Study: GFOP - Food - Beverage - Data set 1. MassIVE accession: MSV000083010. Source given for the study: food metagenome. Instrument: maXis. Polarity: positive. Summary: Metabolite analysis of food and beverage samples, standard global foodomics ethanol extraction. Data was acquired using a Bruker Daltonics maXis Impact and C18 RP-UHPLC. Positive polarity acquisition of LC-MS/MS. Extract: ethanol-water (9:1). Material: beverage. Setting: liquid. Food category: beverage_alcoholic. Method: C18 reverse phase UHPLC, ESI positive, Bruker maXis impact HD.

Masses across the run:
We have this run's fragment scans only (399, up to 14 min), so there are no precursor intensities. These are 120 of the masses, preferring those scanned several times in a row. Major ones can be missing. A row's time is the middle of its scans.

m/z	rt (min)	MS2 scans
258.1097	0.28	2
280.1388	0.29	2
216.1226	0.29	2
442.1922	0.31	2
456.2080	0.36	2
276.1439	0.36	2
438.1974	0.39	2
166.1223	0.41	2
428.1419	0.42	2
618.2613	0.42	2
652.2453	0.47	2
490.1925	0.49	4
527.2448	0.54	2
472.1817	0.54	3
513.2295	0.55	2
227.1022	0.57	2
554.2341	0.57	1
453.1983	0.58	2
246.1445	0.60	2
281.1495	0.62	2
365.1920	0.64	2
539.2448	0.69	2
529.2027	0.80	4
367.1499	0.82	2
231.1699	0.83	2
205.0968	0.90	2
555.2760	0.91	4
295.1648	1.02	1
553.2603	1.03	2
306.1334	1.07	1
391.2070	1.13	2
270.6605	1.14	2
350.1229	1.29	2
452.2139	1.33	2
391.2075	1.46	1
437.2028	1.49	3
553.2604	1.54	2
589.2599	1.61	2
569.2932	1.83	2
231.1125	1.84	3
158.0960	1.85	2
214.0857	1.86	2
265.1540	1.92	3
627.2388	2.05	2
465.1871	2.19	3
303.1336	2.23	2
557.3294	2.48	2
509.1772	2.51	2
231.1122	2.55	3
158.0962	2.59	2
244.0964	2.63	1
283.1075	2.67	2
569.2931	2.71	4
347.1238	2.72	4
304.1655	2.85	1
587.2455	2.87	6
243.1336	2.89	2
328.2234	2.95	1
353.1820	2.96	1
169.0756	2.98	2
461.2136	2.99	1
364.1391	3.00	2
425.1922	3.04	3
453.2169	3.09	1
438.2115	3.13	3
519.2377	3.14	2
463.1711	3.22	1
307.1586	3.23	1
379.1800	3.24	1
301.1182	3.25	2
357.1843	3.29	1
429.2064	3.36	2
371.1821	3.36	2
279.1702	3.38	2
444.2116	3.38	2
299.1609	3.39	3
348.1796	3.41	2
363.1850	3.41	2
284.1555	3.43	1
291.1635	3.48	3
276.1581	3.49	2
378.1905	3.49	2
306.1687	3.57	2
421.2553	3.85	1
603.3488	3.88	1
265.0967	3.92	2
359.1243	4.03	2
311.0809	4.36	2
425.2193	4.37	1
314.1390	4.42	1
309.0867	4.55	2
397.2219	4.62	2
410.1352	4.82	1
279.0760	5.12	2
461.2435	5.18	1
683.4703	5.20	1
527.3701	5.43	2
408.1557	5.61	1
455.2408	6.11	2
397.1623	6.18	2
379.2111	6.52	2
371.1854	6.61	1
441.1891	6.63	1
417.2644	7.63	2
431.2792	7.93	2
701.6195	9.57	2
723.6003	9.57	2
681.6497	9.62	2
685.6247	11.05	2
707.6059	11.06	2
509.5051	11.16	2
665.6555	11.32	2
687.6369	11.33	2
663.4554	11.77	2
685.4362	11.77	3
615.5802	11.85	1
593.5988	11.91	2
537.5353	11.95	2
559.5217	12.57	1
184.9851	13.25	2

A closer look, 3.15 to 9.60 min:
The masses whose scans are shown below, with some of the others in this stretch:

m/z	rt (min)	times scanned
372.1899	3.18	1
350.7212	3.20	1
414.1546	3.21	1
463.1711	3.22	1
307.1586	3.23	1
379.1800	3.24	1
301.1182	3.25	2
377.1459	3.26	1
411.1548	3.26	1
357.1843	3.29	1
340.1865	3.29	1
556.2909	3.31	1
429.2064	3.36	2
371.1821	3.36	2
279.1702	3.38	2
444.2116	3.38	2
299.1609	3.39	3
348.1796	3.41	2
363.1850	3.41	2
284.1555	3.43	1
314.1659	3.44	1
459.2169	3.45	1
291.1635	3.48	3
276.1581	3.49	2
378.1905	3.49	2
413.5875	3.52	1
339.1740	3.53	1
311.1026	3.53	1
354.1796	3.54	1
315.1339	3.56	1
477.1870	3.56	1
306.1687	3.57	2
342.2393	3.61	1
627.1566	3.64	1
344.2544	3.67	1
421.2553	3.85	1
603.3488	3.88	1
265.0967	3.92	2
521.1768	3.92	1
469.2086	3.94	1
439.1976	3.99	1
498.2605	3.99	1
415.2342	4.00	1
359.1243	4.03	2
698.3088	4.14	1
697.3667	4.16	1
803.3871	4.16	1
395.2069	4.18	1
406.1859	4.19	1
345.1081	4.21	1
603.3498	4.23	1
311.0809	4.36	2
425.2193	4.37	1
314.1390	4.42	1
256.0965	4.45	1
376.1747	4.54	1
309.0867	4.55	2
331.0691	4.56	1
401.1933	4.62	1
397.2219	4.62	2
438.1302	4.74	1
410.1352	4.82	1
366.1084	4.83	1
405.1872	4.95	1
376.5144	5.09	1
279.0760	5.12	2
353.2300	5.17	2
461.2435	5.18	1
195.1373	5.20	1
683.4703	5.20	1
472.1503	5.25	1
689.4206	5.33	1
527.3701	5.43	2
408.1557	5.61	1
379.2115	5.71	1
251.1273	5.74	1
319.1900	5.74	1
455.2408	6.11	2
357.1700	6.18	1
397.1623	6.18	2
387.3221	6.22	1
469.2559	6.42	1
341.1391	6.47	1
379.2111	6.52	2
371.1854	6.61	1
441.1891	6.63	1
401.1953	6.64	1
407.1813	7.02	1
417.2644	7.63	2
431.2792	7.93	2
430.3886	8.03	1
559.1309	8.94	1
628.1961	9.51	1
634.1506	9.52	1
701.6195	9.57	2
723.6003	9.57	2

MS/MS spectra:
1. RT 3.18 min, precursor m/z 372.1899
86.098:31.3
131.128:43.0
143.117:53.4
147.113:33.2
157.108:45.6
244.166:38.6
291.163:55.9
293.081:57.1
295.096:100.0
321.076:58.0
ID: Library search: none. No formula scored well. Low-mass fragments fit 157.108 C6H13N4O+, 131.128 C5H15N4+.

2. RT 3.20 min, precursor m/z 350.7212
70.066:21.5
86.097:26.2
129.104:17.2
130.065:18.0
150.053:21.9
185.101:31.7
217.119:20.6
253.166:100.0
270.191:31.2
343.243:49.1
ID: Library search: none. No formula scored well. Low-mass fragments fit 130.065 C9H8N+, 86.097 C5H12N+, 70.066 C4H8N+. Often a marker: 130.065 (indole methylene), 86.097 (leucine or isoleucine immonium), 70.066 (proline immonium); isomers are possible.

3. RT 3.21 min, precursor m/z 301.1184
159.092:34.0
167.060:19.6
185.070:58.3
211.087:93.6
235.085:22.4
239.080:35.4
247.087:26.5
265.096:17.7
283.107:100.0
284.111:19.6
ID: Tentatively 3,4,5-trihydroxy-1-(9H-pyrido[3,4-b]indol-1-yl)pentan-1-one, O=C(CC(O)C(O)CO)c1nccc2c1[nH]c1ccccc12 (C16H16N2O4, [M+H]+). Confidence 0.51.
Assigned peaks: m/z 159.092 C10H11N2+ (C6H6O4 lost); m/z 167.060 C11H7N2+ (C5H10O4 lost); m/z 185.070 C11H9N2O+ (C5H8O3 lost); m/z 211.087 C13H11N2O+ (C3H6O3 lost); m/z 235.085 C15H11N2O+; m/z 239.080 C14H11N2O2+ (C2H6O2 lost); m/z 247.087 C16H11N2O+ (3 H2O lost); m/z 265.096 C16H13N2O2+ (2 H2O lost); m/z 283.107 C16H15N2O3+ (H2O lost)
Candidates for C16H16N2O4 [M+H]+, with the chance of each: 3,4,5-trihydroxy-1-(9H-pyrido[3,4-b]indol-1-yl)pentan-1-one, O=C(CC(O)C(O)CO)c1nccc2c1[nH]c1ccccc12, p=0.51; none of these, p=0.49

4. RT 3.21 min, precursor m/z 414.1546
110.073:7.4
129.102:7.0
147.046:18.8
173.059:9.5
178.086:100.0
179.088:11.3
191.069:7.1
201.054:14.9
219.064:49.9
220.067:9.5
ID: Tentative composition C22H24NO7+. Confidence 0.88.
Assigned peaks: m/z 173.059 C11H9O2+; m/z 178.086 C10H12NO2+; m/z 201.054 C12H9O3+; m/z 219.064 C12H11O4+ (C10H13NO3 lost)

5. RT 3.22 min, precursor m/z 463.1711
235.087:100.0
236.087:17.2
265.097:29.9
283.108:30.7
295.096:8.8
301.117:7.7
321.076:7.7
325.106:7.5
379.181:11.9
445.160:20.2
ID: Ion C22H27N2O9+, likely [M+H]+ of C22H26N2O9; structure open. Confidence 0.95.
Assigned peaks: m/z 235.087 C15H11N2O+; m/z 265.097 C16H13N2O2+ (C6H14O7 lost); m/z 283.108 C16H15N2O3+ (C6H12O6 lost); m/z 295.096 C18H15O4+ (C4H12N2O5 lost); m/z 301.117 C16H17N2O4+ (C6H10O5 lost); m/z 321.076 C19H13O5+; m/z 325.106 C19H17O5+ (C3H10N2O4 lost); m/z 445.160 C22H25N2O8+ (H2O lost)

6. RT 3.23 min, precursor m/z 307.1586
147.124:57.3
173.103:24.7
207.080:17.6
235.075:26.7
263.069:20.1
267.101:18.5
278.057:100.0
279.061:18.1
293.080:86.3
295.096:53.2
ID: Reads as metal adduct ion. Confidence 0.56.

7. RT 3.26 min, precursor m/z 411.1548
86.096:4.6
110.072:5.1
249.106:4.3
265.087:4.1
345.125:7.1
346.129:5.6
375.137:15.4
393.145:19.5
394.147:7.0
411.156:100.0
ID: Ion C22H23N2O6+, likely [M+H]+ of C22H22N2O6; structure open. Confidence 0.74.
Assigned peaks: m/z 86.096 C5H12N+; m/z 265.087 C17H13O3+ (C5H10N2O3 lost); m/z 345.125 C21H17N2O3+; m/z 346.129 C18H20NO6+ (C4H3N lost); m/z 393.145 C22H21N2O5+ (H2O lost); m/z 411.156 precursor

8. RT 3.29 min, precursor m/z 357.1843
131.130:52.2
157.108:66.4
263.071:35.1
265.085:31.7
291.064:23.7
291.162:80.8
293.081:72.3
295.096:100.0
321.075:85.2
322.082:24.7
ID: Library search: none. No formula scored well. Low-mass fragments fit 157.108 C6H13N4O+, 131.130 C5H15N4+.

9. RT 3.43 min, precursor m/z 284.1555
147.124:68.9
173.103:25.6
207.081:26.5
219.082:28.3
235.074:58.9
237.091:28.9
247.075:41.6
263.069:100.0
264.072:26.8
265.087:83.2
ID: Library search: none. No formula scored well. Low-mass fragments fit 147.124 C5H15N4O+.

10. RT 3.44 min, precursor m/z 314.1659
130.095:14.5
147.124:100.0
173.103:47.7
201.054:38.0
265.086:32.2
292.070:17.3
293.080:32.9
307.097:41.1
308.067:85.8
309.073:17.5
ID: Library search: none. No formula scored well. Low-mass fragments fit 147.124 C5H15N4O+.

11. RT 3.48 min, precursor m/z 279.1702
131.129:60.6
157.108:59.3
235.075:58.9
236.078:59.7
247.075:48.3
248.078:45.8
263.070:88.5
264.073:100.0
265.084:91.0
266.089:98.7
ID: The ion is C15H23N2O3+. A better scan would help confirm this. Much of the strong signal is not assigned to this ion.

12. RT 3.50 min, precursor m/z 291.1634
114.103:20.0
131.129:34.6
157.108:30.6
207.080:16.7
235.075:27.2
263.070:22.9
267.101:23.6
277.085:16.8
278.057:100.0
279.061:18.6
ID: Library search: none. No formula scored well. Low-mass fragments fit 131.129 C5H15N4+.

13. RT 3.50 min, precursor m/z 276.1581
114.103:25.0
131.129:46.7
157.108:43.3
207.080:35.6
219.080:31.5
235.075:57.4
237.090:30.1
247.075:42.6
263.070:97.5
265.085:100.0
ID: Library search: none. No formula scored well. Low-mass fragments fit 131.129 C5H15N4+.

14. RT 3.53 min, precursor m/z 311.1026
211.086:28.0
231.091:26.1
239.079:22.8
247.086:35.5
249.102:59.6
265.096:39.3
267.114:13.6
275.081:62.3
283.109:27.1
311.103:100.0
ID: Ion C17H15N2O4+, likely [M+H]+ of C17H14N2O4; structure open. Confidence 0.97.
Assigned peaks: m/z 211.086 C13H11N2O+ (C4H4O3 lost); m/z 231.091 C16H11N2+ (CH4O4 lost); m/z 247.086 C16H11N2O+ (CH2O2 + H2O lost); m/z 249.102 C16H13N2O+ (CH2O3 lost); m/z 265.096 C16H13N2O2+ (CH2O2 lost); m/z 267.114 C16H15N2O2+ (CO2 lost); m/z 275.081 C17H11N2O2+ (2 H2O lost); m/z 283.109 C16H15N2O3+ (CO lost); m/z 311.103 precursor

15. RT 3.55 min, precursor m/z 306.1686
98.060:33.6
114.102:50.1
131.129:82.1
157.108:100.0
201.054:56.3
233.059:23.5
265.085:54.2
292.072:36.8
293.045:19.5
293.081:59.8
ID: Tentative composition C15H25NNaO4+. Another ion of the same compound would help confirm this. Much of the strong signal is not assigned to this ion.

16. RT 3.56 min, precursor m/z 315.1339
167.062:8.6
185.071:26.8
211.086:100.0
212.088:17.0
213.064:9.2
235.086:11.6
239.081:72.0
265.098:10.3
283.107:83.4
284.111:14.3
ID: Ion C17H19N2O4+, likely [M+H]+ of C17H18N2O4; structure open. Confidence 0.97. Likely class: Harmala alkaloids.
Assigned peaks: m/z 185.071 C11H9N2O+ (C6H10O3 lost); m/z 211.086 C13H11N2O+ (C4H8O3 lost); m/z 235.086 C15H11N2O+; m/z 239.081 C14H11N2O2+ (C3H8O2 lost); m/z 265.098 C16H13N2O2+; m/z 283.107 C16H15N2O3+ (CH4O lost)
Candidates for C17H18N2O4 [M+H]+, with the chance of each: COC(CC(=O)c1nccc2c1[nH]c1ccccc12)C(O)CO (in silico), p=0.13; none of these, p=0.87

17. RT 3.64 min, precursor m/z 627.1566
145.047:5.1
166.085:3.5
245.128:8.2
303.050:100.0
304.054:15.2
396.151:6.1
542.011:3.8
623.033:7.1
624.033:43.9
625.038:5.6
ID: The ion is C27H31O17+. A better scan would help confirm this. Confidence 0.91.
Assigned peaks: m/z 303.050 C15H11O7+

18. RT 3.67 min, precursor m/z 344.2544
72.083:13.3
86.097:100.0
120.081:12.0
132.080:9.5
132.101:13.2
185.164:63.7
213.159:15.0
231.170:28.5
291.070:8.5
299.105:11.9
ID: Ion C17H34N3O4+, likely [M+H]+ of C17H33N3O4; structure open. Confidence 0.96.
Assigned peaks: m/z 86.097 C5H12N+; m/z 120.081 C8H10N+; m/z 132.080 C9H10N+; m/z 132.101 C6H14NO2+; m/z 185.164 C10H21N2O+ (C7H13NO3 lost); m/z 213.159 C11H21N2O2+ (C6H13NO2 lost); m/z 231.170 C11H23N2O3+ (C6H11NO lost)

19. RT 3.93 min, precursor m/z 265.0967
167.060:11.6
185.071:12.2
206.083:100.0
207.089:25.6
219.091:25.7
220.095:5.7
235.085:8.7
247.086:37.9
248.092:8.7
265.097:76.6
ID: [M+H]+ of C16H12N2O2, probably Perlolyrine, OCc1ccc(-c2nccc3c2[nH]c2ccccc23)o1. Confidence 0.74.
Assigned peaks: m/z 167.060 C11H7N2+ (piece *c1nccc2c1[nH]c1ccccc12); m/z 185.071 C11H9N2O+ (C5H4O lost); m/z 206.083 C14H10N2+•; m/z 219.091 C15H11N2+ (CH2O2 lost); m/z 235.085 C15H11N2O+ (CH2O lost); m/z 247.086 C16H11N2O+ (H2O lost); m/z 265.097 precursor
Candidates for C16H12N2O2 [M+H]+, with the chance of each: Perlolyrine, OCc1ccc(-c2nccc3c2[nH]c2ccccc23)o1, p=0.74; none of these, p=0.26

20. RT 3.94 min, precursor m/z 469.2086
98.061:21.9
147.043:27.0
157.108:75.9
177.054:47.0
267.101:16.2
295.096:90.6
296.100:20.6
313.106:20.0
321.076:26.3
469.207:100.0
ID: Reads as calcium adduct ion (CaC18H36N3O7Na+). Confidence 0.50.

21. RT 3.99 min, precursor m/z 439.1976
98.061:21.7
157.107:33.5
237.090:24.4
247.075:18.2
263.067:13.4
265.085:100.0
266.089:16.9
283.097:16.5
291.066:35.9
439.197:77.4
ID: Tentatively NC(N)=NCCCCNC(=O)C1c2cc(C=CC(=O)O)ccc2OC1c1ccc(O)cc1 or a related isomer (C23H26N4O5, [M+H]+). Confidence 0.51.
Assigned peaks: m/z 98.061 C5H8NO+; m/z 157.107 C6H13N4O+; m/z 237.090 C16H13O2+; m/z 247.075 C17H11O2+ (C6H16N4O3 lost); m/z 263.067 C12H11N2O5+ (C11H16N2 lost); m/z 265.085 C17H13O3+ (C6H14N4O2 lost); m/z 283.097 C17H15O4+ (C6H12N4O lost); m/z 291.066 C18H11O4+ (C5H16N4O lost); m/z 439.197 precursor
Candidates for C23H26N4O5 [M+H]+, with the chance of each: NC(N)=NCCCCNC(=O)C1c2cc(C=CC(=O)O)ccc2OC1c1ccc(O)cc1, p=0.38; NC(N)=NCCCCNC(=O)C=Cc1ccc2c(c1)C(C(=O)O)C(c1ccc(O)cc1)O2, p=0.07; N=C(N)NCCCCNC(=O)C1C(=Cc2ccc(O)cc2)C(=O)OC1c1ccc(O)cc1 (in silico), p=0.03; none of these, p=0.52

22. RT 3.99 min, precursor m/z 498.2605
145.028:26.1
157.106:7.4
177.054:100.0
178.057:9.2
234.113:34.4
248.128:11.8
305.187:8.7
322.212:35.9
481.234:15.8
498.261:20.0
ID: The ion is C27H36N3O6+. Confidence 1.00. Likely class: Phenols.
Assigned peaks: m/z 145.028 C9H5O2+; m/z 177.054 C10H9O3+; m/z 234.113 C13H16NO3+; m/z 248.128 C14H18NO3+; m/z 305.187 C17H25N2O3+ (C10H11NO3 lost); m/z 322.212 C17H28N3O3+ (C10H8O3 lost); m/z 481.234 C27H33N2O6+ (NH3 lost); m/z 498.261 precursor

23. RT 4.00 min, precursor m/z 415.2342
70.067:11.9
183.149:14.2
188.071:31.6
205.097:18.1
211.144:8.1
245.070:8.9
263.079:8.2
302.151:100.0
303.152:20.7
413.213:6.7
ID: Tentatively CCC(C)C(N)C(=O)N1CCCC1C(=O)NC(Cc1c[nH]c2ccccc12)C(=O)O or a related isomer (C22H30N4O4, [M+H]+). Confidence 0.52. Likely class: Carboxylic acids and derivatives.
Assigned peaks: m/z 183.149 C10H19N2O+; m/z 188.071 C11H10NO2+; m/z 205.097 C11H13N2O2+; m/z 211.144 C11H19N2O2+; m/z 263.079 C11H11N4O4+ (C11H20 lost); m/z 302.151 C16H20N3O3+ (C6H11NO lost)
Candidates for C22H30N4O4 [M+H]+, with the chance of each: CCC(C)C(N)C(=O)N1CCCC1C(=O)NC(Cc1c[nH]c2ccccc12)C(=O)O, p=0.24; CC(C)CC(N)C(=O)N1CCCC1C(=O)NC(Cc1c[nH]c2ccccc12)C(=O)O, p=0.16; none of these, p=0.60

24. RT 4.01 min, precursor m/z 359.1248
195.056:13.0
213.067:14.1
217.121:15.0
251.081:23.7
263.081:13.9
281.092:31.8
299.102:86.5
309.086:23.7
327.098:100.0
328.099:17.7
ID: Ion C18H19N2O6+, likely [M+H]+ of C18H18N2O6; structure open. A better scan would help confirm this. Confidence 0.89.
Assigned peaks: m/z 195.056 C12H7N2O+ (C6H12O5 lost); m/z 213.067 C12H9N2O2+ (C6H10O4 lost); m/z 217.121 C14H17O2+ (C4H2N2O4 lost); m/z 251.081 C15H11N2O2+ (C3H8O4 lost); m/z 263.081 C16H11N2O2+; m/z 281.092 C16H13N2O3+ (C2H6O3 lost); m/z 299.102 C16H15N2O4+ (C2H4O2 lost); m/z 309.086 C17H13N2O4+; m/z 327.098 C17H15N2O5+ (CH4O lost)

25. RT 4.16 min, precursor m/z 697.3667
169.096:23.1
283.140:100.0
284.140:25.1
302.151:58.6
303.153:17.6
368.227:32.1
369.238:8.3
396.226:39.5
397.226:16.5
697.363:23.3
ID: Ion C34H49N8O8+, likely [M+H]+ of C34H48N8O8; structure open. Confidence 0.96.
Assigned peaks: m/z 169.096 C8H13N2O2+; m/z 284.140 C16H18N3O2+; m/z 302.151 C16H20N3O3+; m/z 397.226 C27H29N2O+; m/z 697.363 precursor
Candidates for C34H48N8O8 [M+H]+, with the chance of each: CCC(C)C(NC(=O)C(CC(N)=O)NC(=O)C(C)NC(=O)C1CCCN1)C(=O)N1CCCC1C(=O)NC(Cc1c[nH]c2ccccc12)C(=O)O (in silico), p=0.17; none of these, p=0.83

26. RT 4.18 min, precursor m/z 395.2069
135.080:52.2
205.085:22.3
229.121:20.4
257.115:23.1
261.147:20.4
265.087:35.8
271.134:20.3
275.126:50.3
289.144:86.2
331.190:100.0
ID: Ion C21H31O7+, likely [M+H]+ of C21H30O7; structure open. Confidence 0.95.
Assigned peaks: m/z 135.080 C9H11O+; m/z 205.085 C12H13O3+ (C9H18O4 lost); m/z 229.121 C15H17O2+ (C6H14O5 lost); m/z 261.147 C16H21O3+ (C5H10O4 lost); m/z 275.126 C16H19O4+ (C5H12O3 lost); m/z 289.144 C17H21O4+ (C4H10O3 lost); m/z 331.190 C20H27O4+ (CH2O2 + H2O lost)

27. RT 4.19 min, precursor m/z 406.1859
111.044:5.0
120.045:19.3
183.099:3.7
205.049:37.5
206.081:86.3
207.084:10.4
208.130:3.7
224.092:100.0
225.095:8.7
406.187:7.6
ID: The ion is C21H28NO7+. Confidence 0.91.
Assigned peaks: m/z 111.044 C6H7O2+; m/z 120.045 C7H6NO+; m/z 205.049 C11H9O4+; m/z 206.081 C11H12NO3+; m/z 224.092 C11H14NO4+ (C10H14O3 lost); m/z 406.187 precursor

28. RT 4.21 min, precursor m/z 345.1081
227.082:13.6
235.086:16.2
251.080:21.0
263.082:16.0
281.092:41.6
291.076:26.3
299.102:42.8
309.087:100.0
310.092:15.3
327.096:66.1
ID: Ion C17H17N2O6+, likely [M+H]+ of C17H16N2O6; structure open. Confidence 0.98.
Assigned peaks: m/z 227.082 C13H11N2O2+ (C4H6O4 lost); m/z 235.086 C15H11N2O+ (C2H6O5 lost); m/z 251.080 C15H11N2O2+ (C2H6O4 lost); m/z 263.082 C16H11N2O2+; m/z 281.092 C16H13N2O3+ (CH2O2 + H2O lost); m/z 291.076 C17H11N2O3+ (3 H2O lost); m/z 299.102 C16H15N2O4+ (CH2O2 lost); m/z 309.087 C17H13N2O4+ (2 H2O lost); m/z 327.096 C17H15N2O5+ (H2O lost)

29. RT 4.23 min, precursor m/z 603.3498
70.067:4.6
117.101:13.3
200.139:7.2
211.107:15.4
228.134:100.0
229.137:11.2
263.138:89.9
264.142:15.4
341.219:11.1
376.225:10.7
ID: Ion C30H47N6O7+, likely [M+H]+ of C30H46N6O7; structure open. Confidence 0.97.
Assigned peaks: m/z 117.101 C5H13N2O+; m/z 200.139 C9H18N3O2+; m/z 211.107 C10H15N2O3+; m/z 228.134 C10H18N3O3+; m/z 263.138 C14H19N2O3+; m/z 341.219 C16H29N4O4+

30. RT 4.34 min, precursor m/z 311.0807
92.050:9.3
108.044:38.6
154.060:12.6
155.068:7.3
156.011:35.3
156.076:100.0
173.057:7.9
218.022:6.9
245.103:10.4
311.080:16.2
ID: [M+H]+ of C12H14N4O4S, probably Sulfadimethoxine, COc1cc(NS(=O)(=O)c2ccc(N)cc2)nc(OC)n1. Confidence 0.79. Likely class: Benzene and substituted derivatives.
Assigned peaks: m/z 92.050 C6H6N+ (piece *c1ccc(N)cc1); m/z 108.044 C6H6NO+; m/z 156.011 C6H6NO2S+ (piece *S(=O)(=O)c1ccc(N)cc1); m/z 156.076 C6H10N3O2+ (piece *Nc1cc(OC)nc(OC)n1); m/z 218.022 C6H8N3O4S+ (piece *S(=O)(=O)Nc1cc(OC)nc(OC)n1); m/z 245.103 C12H13N4O2+ (H2O2S lost); m/z 311.080 precursor
Candidates for C12H14N4O4S [M+H]+, with the chance of each: Sulfadimethoxine, COc1cc(NS(=O)(=O)c2ccc(N)cc2)nc(OC)n1, p=0.79; sulphamoprine, COc1cc(OC)nc(NS(=O)(=O)c2ccc(N)cc2)n1, p=0.09; Sulfadoxine, COc1ncnc(NS(=O)(=O)c2ccc(N)cc2)c1OC, p=0.05; none of these, p=0.07

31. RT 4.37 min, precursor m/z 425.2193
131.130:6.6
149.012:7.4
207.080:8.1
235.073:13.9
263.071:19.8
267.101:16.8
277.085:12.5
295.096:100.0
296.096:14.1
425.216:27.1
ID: Ion C23H29N4O4+, likely [M+H]+ of C23H28N4O4; structure open. A better scan would help confirm this. Confidence 0.73.
Assigned peaks: m/z 207.080 C15H11O+; m/z 235.073 C14H9N3O+•; m/z 263.071 C17H11O3+ (C6H18N4O lost); m/z 267.101 C17H15O3+ (C6H14N4O lost); m/z 277.085 C18H13O3+ (C5H16N4O lost); m/z 295.096 C18H15O4+ (C5H14N4 lost); m/z 425.216 precursor

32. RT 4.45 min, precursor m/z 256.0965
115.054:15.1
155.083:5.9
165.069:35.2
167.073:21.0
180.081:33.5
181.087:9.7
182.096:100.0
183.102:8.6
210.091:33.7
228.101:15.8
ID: Tentatively O=Cc1ccc2n1C(Cc1ccccc1)C(=O)OC2 (C15H13NO3, [M+H]+). Confidence 0.63.
Assigned peaks: m/z 115.054 C9H7+ (C6H7NO3 lost); m/z 165.069 C13H9+ (C2H5NO3 lost); m/z 167.073 C12H9N+•; m/z 180.081 C13H10N+ (C2H4O3 lost); m/z 182.096 C13H12N+ (C2H2O3 lost); m/z 210.091 C14H12NO+ (CH2O2 lost); m/z 228.101 C14H14NO2+ (CO lost)
Candidates for C15H13NO3 [M+H]+, with the chance of each: O=Cc1ccc2n1C(Cc1ccccc1)C(=O)OC2, p=0.63; O=C(O)Cc1cc2c([nH]1)C(=O)c1ccccc1CC2, p=0.04; none of these, p=0.33

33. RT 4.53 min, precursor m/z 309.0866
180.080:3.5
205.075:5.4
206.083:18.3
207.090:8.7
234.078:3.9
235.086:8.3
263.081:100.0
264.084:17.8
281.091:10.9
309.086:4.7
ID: [M+H]+ of C17H12N2O4, probably Flazin, O=C(O)c1cc2c([nH]c3ccccc32)c(-c2ccc(CO)o2)n1. Confidence 0.81. Likely class: Harmala alkaloids.
Assigned peaks: m/z 205.075 C14H9N2+ (C3H4O4 lost); m/z 206.083 C14H10N2+•; m/z 235.086 C15H11N2O+ (C2H2O3 lost); m/z 263.081 C16H11N2O2+ (CH2O2 lost); m/z 281.091 C16H13N2O3+ (CO lost); m/z 309.086 precursor
Candidates for C17H12N2O4 [M+H]+, with the chance of each: Flazin, O=C(O)c1cc2c([nH]c3ccccc32)c(-c2ccc(CO)o2)n1, p=0.81; none of these, p=0.19

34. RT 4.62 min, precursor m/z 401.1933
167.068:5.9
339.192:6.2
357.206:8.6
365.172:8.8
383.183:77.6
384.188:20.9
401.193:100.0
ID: Ion C21H30NaO6+, likely [M+Na]+ of C21H30O6; structure open. Confidence 0.98.
Assigned peaks: m/z 167.068 C7H12NaO3+; m/z 339.192 C20H28NaO3+ (CH2O3 lost); m/z 357.206 C20H30NaO4+ (CO2 lost); m/z 383.183 C21H28NaO5+ (H2O lost); m/z 401.193 precursor

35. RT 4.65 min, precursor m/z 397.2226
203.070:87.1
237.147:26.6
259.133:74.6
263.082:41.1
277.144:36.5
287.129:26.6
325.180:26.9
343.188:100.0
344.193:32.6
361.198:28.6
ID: Ion C21H33O7+, likely [M+H]+ of C21H32O7; structure open. Confidence 0.90.
Assigned peaks: m/z 203.070 C12H11O3+; m/z 237.147 C14H21O3+ (C7H12O4 lost); m/z 277.144 C16H21O4+ (C5H12O3 lost); m/z 325.180 C21H25O3+; m/z 343.188 C21H27O4+ (3 H2O lost)

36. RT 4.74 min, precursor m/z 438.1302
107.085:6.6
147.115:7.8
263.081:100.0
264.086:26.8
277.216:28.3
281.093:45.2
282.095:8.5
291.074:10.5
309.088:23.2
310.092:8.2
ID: Ion C22H20N3O7+, likely [M+H]+ of C22H19N3O7; structure open. Confidence 0.91.
Assigned peaks: m/z 107.085 C8H11+; m/z 263.081 C16H11N2O2+ (C6H9NO5 lost); m/z 281.093 C16H13N2O3+ (C6H7NO4 lost); m/z 291.074 C14H13NO6+•; m/z 309.088 C17H13N2O4+ (C5H7NO3 lost)
Candidates for C22H19N3O7 [M+H]+, with the chance of each: O=C(O)CCC(NC(=O)c1cc2c([nH]c3ccccc32)c(-c2ccc(CO)o2)n1)C(=O)O (in silico), p=0.21; none of these, p=0.79

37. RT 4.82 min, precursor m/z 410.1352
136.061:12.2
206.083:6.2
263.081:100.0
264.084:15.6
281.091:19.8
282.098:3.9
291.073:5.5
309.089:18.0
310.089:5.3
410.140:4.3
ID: Ion C21H20N3O6+, likely [M+H]+ of C21H19N3O6; structure open. Confidence 0.94.
Assigned peaks: m/z 263.081 C16H11N2O2+ (C5H9NO4 lost); m/z 281.091 C16H13N2O3+ (C5H7NO3 lost); m/z 309.089 C20H11N3O+•
Candidates for C21H19N3O6 [M+H]+, with the chance of each: CC(O)C(NC(=O)c1cc2c([nH]c3ccccc32)c(-c2ccc(CO)o2)n1)C(=O)O (in silico), p=0.16; none of these, p=0.84

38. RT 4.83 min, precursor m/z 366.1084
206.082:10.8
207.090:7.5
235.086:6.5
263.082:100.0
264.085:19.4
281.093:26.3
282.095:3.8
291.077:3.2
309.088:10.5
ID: Ion C19H16N3O5+, likely [M+H]+ of C19H15N3O5; structure open. Confidence 0.95.
Assigned peaks: m/z 206.082 C11H12NO3+ (C8H4N2O2 lost); m/z 235.086 C15H11N2O+ (C4H5NO4 lost); m/z 263.082 C16H11N2O2+ (C3H5NO3 lost); m/z 281.093 C16H13N2O3+ (C3H3NO2 lost); m/z 309.088 C17H13N2O4+ (C2H3NO lost)
Candidates for C19H15N3O5 [M+H]+, with the chance of each: O=C(O)CNC(=O)c1cc2c([nH]c3ccccc32)c(-c2ccc(CO)o2)n1 (in silico), p=0.18; none of these, p=0.82

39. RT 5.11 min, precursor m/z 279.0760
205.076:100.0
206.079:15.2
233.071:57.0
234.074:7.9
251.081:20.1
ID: Ion C16H11N2O3+, likely [M+H]+ of C16H10N2O3; structure open. Confidence 0.99.
Assigned peaks: m/z 205.076 C14H9N2+ (C2H2O3 lost); m/z 233.071 C15H9N2O+ (CH2O2 lost); m/z 251.081 C15H11N2O2+ (CO lost)
Candidates for C16H10N2O3 [M+H]+, with the chance of each: 1-(furan-3-yl)-9H-pyrido[3,4-b]indole-3-carboxylic acid, O=C(O)c1cc2c([nH]c3ccccc32)c(-c2ccoc2)n1, p=0.17; Dehydroxymethylflazine, O=C(O)c1cc2c([nH]c3ccccc32)c(-c2ccco2)n1, p=0.15; none of these, p=0.68

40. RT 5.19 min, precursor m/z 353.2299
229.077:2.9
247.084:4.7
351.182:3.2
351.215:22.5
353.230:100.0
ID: Tentative composition C18H34NaO5+.

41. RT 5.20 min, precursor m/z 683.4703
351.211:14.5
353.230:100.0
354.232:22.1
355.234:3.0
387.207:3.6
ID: Tentative composition C36H68NaO10+. Confidence 0.52.

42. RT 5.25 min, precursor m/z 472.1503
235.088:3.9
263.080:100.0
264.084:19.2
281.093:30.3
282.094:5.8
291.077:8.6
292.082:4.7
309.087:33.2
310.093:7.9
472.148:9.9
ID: Ion C26H22N3O6+, likely [M+H]+ of C26H21N3O6; structure open. Confidence 0.91.
Assigned peaks: m/z 263.080 C16H11N2O2+; m/z 281.093 C16H13N2O3+ (C10H9NO3 lost); m/z 291.077 C17H11N2O3+ (C9H11NO3 lost); m/z 292.082 C14H14NO6+ (C12H8N2 lost); m/z 309.087 C17H13N2O4+ (C9H9NO2 lost); m/z 472.148 precursor
Candidates for C26H21N3O6 [M+H]+, with the chance of each: O=C(NC(Cc1ccc(O)cc1)C(=O)O)c1cc2c([nH]c3ccccc32)c(-c2ccc(CO)o2)n1 (in silico), p=0.21; none of these, p=0.79

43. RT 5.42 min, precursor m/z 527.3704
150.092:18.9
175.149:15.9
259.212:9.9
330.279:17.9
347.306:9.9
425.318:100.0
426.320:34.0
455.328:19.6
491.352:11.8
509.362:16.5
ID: Ion C28H51N2O7+, likely [M+H]+ of C28H50N2O7; structure open. Confidence 0.85.
Assigned peaks: m/z 150.092 C9H12NO+; m/z 330.279 C22H36NO+ (C6H15NO6 lost); m/z 347.306 C22H39N2O+ (C6H12O6 lost); m/z 425.318 C27H41N2O2+; m/z 455.328 C28H43N2O3+; m/z 509.362 C28H49N2O6+ (H2O lost)

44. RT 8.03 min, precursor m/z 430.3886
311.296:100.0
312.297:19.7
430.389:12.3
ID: Tentatively bis(2-hydroxyethyl)-methyl-(2-octadecanoyloxyethyl)azanium, CCCCCCCCCCCCCCCCCC(=O)OCC[N+](C)(CCO)CCO or a related isomer (C25H52NO4, [M]+). Confidence 0.62.
Assigned peaks: m/z 311.296 C20H39O2+ (C5H13NO2 lost); m/z 430.389 precursor

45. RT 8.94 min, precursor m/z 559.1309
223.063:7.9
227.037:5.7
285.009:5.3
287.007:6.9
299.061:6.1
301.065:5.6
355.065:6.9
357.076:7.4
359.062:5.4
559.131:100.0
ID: Reads as siloxane background ion. A better scan would help confirm this. Confidence 0.93.

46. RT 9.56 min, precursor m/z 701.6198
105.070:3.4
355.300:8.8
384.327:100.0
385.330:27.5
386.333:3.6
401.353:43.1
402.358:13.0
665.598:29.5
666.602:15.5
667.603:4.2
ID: Tentative composition C44H81N2O4+. Confidence 0.67. Likely class: Fatty Acyls.
Assigned peaks: m/z 355.300 C25H39O+; m/z 384.327 C26H42NO+; m/z 401.353 C26H45N2O+; m/z 665.598 C44H77N2O2+ (2 H2O lost); m/z 666.602 C44H78N2O2+•
Candidates for C44H80N2O4 [M+H]+, with the chance of each: CCCCCCC(O)CCCCCCCCCCC(=O)NCc1cccc(CNC(=O)CCCCCCCCCCC(O)CCCCCC)c1, p=0.28; CCCCCCC(O)CCCCCCCCCCC(=O)NCc1ccc(CNC(=O)CCCCCCCCCCC(O)CCCCCC)cc1, p=0.17; CCCCCCCC(O)CCCCCCCCCC(=O)NCc1cccc(CNC(=O)CCCCCCCCCC(O)CCCCCCC)c1, p=0.03; none of these, p=0.52

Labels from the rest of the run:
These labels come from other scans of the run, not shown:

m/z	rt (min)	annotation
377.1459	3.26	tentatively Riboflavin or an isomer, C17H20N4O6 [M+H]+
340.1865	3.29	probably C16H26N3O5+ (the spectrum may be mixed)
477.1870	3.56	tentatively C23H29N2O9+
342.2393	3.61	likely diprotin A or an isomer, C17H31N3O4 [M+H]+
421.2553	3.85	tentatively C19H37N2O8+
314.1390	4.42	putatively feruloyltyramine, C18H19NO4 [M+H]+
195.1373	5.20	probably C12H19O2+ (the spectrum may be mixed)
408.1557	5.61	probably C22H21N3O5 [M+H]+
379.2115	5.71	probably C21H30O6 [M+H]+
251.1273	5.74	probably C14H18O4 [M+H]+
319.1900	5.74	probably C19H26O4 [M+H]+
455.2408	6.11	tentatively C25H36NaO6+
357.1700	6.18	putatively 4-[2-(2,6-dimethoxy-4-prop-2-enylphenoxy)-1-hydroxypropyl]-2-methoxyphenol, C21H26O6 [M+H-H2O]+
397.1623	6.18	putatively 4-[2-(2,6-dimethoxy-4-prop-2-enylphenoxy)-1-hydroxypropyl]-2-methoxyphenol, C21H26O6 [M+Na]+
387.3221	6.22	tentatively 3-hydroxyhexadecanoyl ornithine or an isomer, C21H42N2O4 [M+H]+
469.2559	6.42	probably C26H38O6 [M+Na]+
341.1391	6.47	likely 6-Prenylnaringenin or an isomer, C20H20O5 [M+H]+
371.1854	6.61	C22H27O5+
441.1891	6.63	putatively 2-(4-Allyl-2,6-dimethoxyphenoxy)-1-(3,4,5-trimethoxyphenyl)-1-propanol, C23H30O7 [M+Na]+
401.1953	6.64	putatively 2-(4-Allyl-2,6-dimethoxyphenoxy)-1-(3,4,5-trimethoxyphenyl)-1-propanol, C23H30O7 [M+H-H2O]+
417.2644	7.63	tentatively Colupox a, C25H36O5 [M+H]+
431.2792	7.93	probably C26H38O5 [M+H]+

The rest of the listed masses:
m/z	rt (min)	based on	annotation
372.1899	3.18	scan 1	not assigned
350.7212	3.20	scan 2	not assigned
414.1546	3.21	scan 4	tentatively C22H24NO7+
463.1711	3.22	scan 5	probably C22H26N2O9 [M+H]+
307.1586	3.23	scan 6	probably a metal adduct ion
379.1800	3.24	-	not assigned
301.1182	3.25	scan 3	tentatively 3,4,5-trihydroxy-1-(9H-pyrido[3,4-b]indol-1-yl)pentan-1-one, C16H16N2O4 [M+H]+
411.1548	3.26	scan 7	probably C22H22N2O6 [M+H]+
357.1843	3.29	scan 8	not assigned
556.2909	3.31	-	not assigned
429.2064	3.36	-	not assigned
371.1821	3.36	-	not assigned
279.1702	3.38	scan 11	probably C15H23N2O3+ (the spectrum may be mixed)
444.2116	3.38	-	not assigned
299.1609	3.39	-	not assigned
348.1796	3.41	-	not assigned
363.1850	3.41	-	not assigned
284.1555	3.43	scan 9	not assigned
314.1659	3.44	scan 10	not assigned
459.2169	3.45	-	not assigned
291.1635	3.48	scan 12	not assigned
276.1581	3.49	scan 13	not assigned
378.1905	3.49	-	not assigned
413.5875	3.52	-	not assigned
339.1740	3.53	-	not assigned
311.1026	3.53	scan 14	probably C17H14N2O4 [M+H]+
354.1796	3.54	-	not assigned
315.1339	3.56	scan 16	probably C17H18N2O4 [M+H]+
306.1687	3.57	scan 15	tentatively C15H25NNaO4+ (the spectrum may be mixed)
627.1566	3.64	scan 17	probably C27H31O17+
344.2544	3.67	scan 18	probably C17H33N3O4 [M+H]+
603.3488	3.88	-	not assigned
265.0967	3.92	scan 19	likely Perlolyrine, C16H12N2O2 [M+H]+
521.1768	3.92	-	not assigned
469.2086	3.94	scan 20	probably a calcium adduct ion
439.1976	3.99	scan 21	tentatively NC(N)=NCCCCNC(=O)C1c2cc(C=CC(=O)O)ccc2OC1c1ccc(O)cc1 or an isomer, C23H26N4O5 [M+H]+
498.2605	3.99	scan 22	C27H36N3O6+
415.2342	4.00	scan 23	tentatively CCC(C)C(N)C(=O)N1CCCC1C(=O)NC(Cc1c[nH]c2ccccc12)C(=O)O or an isomer, C22H30N4O4 [M+H]+
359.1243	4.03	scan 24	probably C18H18N2O6 [M+H]+
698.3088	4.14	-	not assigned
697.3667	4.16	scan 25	probably C34H48N8O8 [M+H]+
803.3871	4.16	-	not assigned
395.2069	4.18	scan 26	probably C21H30O7 [M+H]+
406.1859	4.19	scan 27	C21H28NO7+
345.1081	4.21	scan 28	probably C17H16N2O6 [M+H]+
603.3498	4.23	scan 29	probably C30H46N6O7 [M+H]+
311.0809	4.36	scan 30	likely Sulfadimethoxine, C12H14N4O4S [M+H]+, often an added standard
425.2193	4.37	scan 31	probably C23H28N4O4 [M+H]+
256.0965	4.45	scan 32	tentatively O=Cc1ccc2n1C(Cc1ccccc1)C(=O)OC2, C15H13NO3 [M+H]+
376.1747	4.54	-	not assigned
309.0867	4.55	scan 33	likely Flazin, C17H12N2O4 [M+H]+
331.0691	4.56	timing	probably [M+Na]+ of the molecule that gives 309.0867 (likely Flazin)
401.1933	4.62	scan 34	probably C21H30O6 [M+Na]+
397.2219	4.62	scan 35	probably C21H32O7 [M+H]+
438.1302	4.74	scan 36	probably C22H19N3O7 [M+H]+
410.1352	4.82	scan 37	probably C21H19N3O6 [M+H]+
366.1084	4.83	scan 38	probably C19H15N3O5 [M+H]+
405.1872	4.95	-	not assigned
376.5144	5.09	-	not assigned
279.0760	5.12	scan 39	probably C16H10N2O3 [M+H]+
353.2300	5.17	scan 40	tentatively C18H34NaO5+
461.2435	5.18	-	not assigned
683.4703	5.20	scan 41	tentatively C36H68NaO10+
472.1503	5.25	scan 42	probably C26H21N3O6 [M+H]+
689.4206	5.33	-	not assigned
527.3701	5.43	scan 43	probably C28H50N2O7 [M+H]+
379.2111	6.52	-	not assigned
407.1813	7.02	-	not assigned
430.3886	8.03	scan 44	tentatively bis(2-hydroxyethyl)-methyl-(2-octadecanoyloxyethyl)azanium or an isomer, C25H52NO4 [M]+, usually a lab contaminant
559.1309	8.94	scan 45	probably a siloxane background ion
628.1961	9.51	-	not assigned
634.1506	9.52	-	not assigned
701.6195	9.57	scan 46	tentatively C44H81N2O4+
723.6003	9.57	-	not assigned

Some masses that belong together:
- At 4.55 min, 2 masses probably come from one molecule, likely Flazin (C17H12N2O4): 309.0867 [M+H]+ and 331.0691 [M+Na]+.